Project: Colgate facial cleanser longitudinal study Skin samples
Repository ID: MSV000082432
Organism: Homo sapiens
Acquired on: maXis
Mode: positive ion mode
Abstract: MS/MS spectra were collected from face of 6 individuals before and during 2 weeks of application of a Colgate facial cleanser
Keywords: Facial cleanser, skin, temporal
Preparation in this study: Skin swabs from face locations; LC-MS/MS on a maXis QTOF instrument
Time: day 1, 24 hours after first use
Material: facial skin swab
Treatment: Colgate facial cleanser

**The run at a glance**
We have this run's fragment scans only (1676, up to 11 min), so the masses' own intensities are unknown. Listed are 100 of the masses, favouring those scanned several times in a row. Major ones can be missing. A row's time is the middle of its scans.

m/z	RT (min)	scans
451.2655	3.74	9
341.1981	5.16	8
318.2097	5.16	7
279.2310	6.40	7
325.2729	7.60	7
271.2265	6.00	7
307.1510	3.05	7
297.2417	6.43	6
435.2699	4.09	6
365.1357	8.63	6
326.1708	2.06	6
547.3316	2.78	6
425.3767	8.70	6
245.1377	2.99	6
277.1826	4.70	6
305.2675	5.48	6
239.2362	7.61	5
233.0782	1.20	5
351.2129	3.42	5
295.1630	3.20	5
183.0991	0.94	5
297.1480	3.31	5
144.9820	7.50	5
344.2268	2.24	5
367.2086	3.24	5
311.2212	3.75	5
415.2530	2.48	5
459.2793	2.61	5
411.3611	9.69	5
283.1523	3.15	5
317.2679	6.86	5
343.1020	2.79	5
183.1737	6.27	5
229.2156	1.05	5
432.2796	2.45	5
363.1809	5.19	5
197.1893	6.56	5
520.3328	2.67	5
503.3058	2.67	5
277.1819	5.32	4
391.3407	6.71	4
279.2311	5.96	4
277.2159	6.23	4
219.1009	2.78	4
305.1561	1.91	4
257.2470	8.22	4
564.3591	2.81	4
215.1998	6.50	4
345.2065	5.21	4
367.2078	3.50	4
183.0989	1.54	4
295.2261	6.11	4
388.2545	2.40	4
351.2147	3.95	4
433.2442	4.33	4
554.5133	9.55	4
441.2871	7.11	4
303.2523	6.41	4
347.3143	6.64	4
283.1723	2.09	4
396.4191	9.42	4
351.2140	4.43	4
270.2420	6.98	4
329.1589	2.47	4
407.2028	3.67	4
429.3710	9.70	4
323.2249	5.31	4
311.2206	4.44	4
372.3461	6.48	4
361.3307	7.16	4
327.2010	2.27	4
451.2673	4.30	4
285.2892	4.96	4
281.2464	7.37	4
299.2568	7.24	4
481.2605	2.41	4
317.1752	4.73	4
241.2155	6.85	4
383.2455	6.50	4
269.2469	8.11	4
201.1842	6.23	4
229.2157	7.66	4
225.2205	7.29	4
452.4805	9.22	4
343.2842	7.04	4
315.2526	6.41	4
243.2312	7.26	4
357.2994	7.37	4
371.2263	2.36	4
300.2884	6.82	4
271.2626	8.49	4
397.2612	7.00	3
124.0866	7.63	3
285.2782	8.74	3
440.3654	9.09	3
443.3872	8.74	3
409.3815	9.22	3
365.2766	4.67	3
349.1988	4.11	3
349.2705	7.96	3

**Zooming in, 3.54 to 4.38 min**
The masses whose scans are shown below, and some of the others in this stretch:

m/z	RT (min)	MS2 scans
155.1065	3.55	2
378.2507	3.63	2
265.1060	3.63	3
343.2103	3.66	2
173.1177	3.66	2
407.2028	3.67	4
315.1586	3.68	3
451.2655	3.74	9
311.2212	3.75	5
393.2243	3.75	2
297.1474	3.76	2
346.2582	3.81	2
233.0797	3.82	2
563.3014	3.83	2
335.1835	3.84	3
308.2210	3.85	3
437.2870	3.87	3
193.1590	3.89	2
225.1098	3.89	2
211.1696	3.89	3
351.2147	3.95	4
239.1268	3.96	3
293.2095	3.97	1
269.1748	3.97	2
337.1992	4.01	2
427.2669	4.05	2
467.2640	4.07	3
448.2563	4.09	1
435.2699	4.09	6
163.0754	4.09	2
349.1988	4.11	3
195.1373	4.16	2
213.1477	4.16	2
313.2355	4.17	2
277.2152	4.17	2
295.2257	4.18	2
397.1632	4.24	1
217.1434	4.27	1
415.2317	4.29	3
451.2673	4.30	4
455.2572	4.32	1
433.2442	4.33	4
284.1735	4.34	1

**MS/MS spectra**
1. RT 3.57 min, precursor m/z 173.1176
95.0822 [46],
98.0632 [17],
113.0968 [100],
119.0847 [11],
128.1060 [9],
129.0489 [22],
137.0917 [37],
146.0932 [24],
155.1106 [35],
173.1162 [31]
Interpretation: The ion is C9H17O3+. This scan alone may not settle the call.

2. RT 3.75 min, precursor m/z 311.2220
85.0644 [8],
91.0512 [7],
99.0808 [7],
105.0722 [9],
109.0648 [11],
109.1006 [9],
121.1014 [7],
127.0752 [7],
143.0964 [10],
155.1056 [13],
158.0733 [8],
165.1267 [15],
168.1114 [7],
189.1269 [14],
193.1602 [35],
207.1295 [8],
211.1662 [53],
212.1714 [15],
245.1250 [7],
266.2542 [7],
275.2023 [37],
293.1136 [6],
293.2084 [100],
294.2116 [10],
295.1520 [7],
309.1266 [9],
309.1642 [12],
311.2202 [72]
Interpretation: Ion C18H31O4+, likely [M+H]+ of C18H30O4; structure open.
Peaks: m/z 311.2202 precursor; m/z 293.2084 C18H29O3+; m/z 275.2023 C18H27O2+; m/z 165.1267 C11H17O+; m/z 155.1056 C9H15O2+; m/z 127.0752 C7H11O2+; m/z 121.1014 C9H13+; m/z 109.1006 C8H13+; m/z 109.0648 C7H9O+; m/z 99.0808 C6H11O+; m/z 85.0644 C5H9O+

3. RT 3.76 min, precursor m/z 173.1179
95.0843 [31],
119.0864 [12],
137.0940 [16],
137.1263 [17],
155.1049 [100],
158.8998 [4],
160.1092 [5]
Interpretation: Tentative composition C9H17O3+. This scan alone may not settle the call.

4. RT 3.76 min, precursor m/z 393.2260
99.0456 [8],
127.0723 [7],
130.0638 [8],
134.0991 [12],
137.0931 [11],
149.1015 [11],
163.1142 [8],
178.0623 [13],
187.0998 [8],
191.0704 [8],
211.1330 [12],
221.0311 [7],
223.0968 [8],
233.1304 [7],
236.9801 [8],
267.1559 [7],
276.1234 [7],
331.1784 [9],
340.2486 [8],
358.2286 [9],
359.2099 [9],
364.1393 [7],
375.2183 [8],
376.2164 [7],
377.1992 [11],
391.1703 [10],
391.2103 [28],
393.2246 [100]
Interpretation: Tentative composition C20H34NaO6+. This scan alone may not settle the call.

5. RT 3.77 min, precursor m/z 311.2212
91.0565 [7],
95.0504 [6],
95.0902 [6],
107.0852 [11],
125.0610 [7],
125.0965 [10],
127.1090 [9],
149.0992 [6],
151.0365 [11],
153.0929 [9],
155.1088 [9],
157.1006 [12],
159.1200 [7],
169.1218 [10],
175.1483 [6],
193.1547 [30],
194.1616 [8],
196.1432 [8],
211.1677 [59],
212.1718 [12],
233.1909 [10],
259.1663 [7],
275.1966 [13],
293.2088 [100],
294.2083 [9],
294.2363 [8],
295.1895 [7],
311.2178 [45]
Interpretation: Ion C18H31O4+, likely [M+H]+ of C18H30O4; structure open.
Peaks: m/z 311.2178 precursor; m/z 295.1895 C17H27O4+; m/z 293.2088 C18H29O3+; m/z 233.1909 C16H25O+; m/z 211.1677 C13H23O2+; m/z 175.1483 C13H19+; m/z 169.1218 C10H17O2+; m/z 157.1006 C12H13+; m/z 125.0965 C8H13O+; m/z 107.0852 C8H11+

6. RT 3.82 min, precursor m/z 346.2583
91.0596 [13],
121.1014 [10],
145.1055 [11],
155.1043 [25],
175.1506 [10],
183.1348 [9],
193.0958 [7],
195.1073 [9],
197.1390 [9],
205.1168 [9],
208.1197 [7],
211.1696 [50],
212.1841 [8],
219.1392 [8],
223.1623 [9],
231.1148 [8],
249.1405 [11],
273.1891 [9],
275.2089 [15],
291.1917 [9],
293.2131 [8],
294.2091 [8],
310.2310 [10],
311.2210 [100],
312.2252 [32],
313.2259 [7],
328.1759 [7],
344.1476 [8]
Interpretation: Tentative composition C18H36NO5+.
Peaks: m/z 311.2210 C18H31O4+; m/z 293.2131 C18H29O3+; m/z 211.1696 C13H23O2+; m/z 121.1014 C9H13+

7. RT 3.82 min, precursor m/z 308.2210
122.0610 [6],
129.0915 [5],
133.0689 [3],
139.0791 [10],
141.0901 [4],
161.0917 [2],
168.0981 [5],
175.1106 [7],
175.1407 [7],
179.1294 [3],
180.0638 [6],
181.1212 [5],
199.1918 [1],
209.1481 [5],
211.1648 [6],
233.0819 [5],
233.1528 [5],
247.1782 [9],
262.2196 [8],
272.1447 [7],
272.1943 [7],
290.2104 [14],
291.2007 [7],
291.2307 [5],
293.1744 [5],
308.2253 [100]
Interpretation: Precursor loses H2O to 290.2104. By mass alone: 129.0915 C7H13O2+, 122.0610 C7H8NO+.

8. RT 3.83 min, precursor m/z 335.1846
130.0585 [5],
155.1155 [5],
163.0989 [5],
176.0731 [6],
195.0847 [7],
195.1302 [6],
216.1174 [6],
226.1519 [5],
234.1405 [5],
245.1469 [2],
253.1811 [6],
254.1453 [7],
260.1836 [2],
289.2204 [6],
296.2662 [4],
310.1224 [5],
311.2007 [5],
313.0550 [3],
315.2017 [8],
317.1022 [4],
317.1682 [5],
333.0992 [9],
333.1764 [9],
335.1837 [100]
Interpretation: Tentative composition C17H28NaO5+. This scan alone may not settle the call.

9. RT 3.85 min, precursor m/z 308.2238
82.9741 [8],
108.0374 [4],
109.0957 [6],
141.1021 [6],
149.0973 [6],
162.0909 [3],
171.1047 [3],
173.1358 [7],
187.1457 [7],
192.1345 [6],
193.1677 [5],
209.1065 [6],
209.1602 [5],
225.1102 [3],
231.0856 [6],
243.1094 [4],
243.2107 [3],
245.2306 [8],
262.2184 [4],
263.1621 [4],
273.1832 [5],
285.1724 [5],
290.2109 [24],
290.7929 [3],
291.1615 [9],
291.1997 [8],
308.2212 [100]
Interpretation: The ion is C18H30NO3+. This scan alone may not settle the call.

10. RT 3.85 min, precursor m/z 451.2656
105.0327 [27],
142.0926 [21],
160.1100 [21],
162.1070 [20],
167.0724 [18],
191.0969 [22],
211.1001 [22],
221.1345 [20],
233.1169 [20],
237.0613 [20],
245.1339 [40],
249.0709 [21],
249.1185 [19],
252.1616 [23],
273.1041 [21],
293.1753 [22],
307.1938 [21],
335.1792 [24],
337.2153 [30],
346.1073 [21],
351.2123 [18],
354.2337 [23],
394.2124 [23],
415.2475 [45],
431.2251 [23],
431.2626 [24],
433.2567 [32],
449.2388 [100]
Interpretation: Tentative composition C23H40NaO7+.

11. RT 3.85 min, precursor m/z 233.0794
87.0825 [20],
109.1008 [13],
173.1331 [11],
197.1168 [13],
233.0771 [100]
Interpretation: Tentative composition C11H14NaO4+. This scan alone may not settle the call.

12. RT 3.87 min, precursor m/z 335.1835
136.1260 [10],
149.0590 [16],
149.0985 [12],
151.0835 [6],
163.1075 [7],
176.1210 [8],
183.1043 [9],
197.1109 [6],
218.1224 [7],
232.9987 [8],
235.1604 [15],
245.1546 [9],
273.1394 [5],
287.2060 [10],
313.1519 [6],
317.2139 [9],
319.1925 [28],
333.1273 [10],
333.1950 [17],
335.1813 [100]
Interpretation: Tentative composition C17H28NaO5+. This scan alone may not settle the call.

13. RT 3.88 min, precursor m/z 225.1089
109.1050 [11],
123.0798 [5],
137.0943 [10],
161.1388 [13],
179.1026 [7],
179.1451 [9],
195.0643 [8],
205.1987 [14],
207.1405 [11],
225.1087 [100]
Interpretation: Tentative composition C10H18NaO4+. This scan alone may not settle the call.

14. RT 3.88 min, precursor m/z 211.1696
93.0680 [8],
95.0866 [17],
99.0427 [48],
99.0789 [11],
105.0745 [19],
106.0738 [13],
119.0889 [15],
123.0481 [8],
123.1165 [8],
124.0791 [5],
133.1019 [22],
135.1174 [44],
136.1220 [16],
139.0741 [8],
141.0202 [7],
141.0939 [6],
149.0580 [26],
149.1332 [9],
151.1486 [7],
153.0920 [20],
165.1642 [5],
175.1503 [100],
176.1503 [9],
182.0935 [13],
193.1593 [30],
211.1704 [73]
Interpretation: The ion is C13H23O2+. This scan alone may not settle the call.

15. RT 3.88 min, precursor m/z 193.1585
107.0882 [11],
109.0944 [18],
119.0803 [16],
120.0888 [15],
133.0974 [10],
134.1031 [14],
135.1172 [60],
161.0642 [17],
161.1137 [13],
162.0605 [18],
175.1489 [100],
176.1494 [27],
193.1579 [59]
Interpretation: The ion is C13H21O+. This scan alone may not settle the call.

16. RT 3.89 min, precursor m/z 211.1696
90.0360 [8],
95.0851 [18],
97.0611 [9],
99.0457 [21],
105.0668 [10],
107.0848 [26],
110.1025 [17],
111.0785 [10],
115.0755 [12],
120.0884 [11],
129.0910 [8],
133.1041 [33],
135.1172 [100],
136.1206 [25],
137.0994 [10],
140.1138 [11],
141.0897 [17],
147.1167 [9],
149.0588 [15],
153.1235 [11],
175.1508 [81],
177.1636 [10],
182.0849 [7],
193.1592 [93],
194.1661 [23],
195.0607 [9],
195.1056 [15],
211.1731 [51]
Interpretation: Precursor loses H2O to 193.1592. By mass alone: 135.1172 C10H15+, 95.0851 C7H11+.

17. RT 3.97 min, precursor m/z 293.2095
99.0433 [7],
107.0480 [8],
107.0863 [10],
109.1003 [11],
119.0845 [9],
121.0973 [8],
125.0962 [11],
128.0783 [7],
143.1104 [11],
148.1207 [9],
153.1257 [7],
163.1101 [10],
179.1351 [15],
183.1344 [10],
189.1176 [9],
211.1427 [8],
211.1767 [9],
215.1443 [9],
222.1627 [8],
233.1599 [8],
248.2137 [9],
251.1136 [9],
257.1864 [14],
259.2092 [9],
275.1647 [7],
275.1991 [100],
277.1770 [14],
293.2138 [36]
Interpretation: The ion is C18H29O3+.
Peaks: m/z 293.2138 precursor; m/z 275.1991 C18H27O2+; m/z 215.1443 C15H19O+; m/z 125.0962 C8H13O+; m/z 119.0845 C9H11+; m/z 109.1003 C8H13+; m/z 107.0863 C8H11+; m/z 107.0480 C7H7O+; m/z 99.0433 C5H7O2+

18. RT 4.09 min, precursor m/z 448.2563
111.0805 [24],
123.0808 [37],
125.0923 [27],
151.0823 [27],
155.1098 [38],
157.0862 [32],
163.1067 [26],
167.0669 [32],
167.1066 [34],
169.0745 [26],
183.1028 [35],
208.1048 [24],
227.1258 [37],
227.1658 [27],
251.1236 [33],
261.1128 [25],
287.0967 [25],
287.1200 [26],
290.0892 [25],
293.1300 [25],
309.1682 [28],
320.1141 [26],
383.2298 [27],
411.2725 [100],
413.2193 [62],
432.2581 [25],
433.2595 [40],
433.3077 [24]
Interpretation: Precursor loses H2O + NH3 to 413.2193. By mass alone: 163.1067 C6H15N2O3+.

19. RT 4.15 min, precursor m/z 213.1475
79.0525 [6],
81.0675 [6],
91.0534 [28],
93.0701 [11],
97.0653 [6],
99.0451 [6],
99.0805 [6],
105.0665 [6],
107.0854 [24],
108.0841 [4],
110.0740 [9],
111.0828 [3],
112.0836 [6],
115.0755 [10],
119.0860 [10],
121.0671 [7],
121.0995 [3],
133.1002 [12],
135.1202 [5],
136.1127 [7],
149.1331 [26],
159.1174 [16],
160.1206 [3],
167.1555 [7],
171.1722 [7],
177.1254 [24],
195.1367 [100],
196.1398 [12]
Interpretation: The ion is C12H21O3+.
Peaks: m/z 195.1367 C12H19O2+; m/z 159.1174 C12H15+; m/z 149.1331 C11H17+; m/z 133.1002 C10H13+; m/z 119.0860 C9H11+; m/z 115.0755 C6H11O2+; m/z 107.0854 C8H11+; m/z 99.0805 C6H11O+; m/z 99.0451 C5H7O2+; m/z 97.0653 C6H9O+; m/z 93.0701 C7H9+; m/z 91.0534 C7H7+

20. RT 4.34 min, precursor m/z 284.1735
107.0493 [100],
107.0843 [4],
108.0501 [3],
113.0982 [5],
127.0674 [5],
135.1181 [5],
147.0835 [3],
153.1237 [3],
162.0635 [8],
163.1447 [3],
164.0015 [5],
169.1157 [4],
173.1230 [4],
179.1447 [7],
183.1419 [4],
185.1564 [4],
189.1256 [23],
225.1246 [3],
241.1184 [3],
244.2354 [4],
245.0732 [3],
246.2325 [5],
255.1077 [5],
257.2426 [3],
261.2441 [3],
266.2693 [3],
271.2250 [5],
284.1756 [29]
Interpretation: Formula candidates: C17H22N3O+ 0.09.

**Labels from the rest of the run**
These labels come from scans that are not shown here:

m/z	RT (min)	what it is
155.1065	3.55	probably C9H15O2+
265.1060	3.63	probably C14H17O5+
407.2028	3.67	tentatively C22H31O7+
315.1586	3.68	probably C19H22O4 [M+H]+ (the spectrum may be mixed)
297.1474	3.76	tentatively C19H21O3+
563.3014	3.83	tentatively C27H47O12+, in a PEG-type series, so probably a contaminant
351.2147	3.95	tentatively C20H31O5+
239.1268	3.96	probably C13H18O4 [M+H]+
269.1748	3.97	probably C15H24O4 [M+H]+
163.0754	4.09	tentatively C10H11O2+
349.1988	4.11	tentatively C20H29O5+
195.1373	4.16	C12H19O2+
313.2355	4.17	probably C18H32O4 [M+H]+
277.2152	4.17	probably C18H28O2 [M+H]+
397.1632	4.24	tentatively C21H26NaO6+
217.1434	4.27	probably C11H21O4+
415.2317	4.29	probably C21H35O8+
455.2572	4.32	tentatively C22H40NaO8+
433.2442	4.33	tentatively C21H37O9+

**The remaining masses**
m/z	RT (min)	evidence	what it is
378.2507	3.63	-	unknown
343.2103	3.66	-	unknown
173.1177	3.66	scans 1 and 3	probably C9H17O3+
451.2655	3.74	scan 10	tentatively C23H40NaO7+
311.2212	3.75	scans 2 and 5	probably C18H30O4 [M+H]+
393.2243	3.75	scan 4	tentatively C20H34NaO6+
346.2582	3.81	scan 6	tentatively C18H36NO5+
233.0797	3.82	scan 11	tentatively C11H14NaO4+
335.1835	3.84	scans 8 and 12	tentatively C17H28NaO5+
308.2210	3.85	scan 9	probably C18H30NO3+
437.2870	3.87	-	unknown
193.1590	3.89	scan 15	probably C13H21O+
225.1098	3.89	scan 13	tentatively C10H18NaO4+
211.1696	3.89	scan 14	probably C13H23O2+
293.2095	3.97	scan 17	C18H29O3+
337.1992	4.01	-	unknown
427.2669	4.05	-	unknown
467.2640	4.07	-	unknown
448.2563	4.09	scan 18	unknown
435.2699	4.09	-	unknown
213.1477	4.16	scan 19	C12H21O3+
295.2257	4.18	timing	probably [M+H-H2O]+ of the molecule that gives 313.2355 (C18H32O4)
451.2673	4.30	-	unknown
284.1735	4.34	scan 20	unknown

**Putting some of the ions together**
- At 4.17 min, 2 masses probably come from one molecule, C18H32O4: 313.2355 [M+H]+ and 295.2257 [M+H-H2O]+.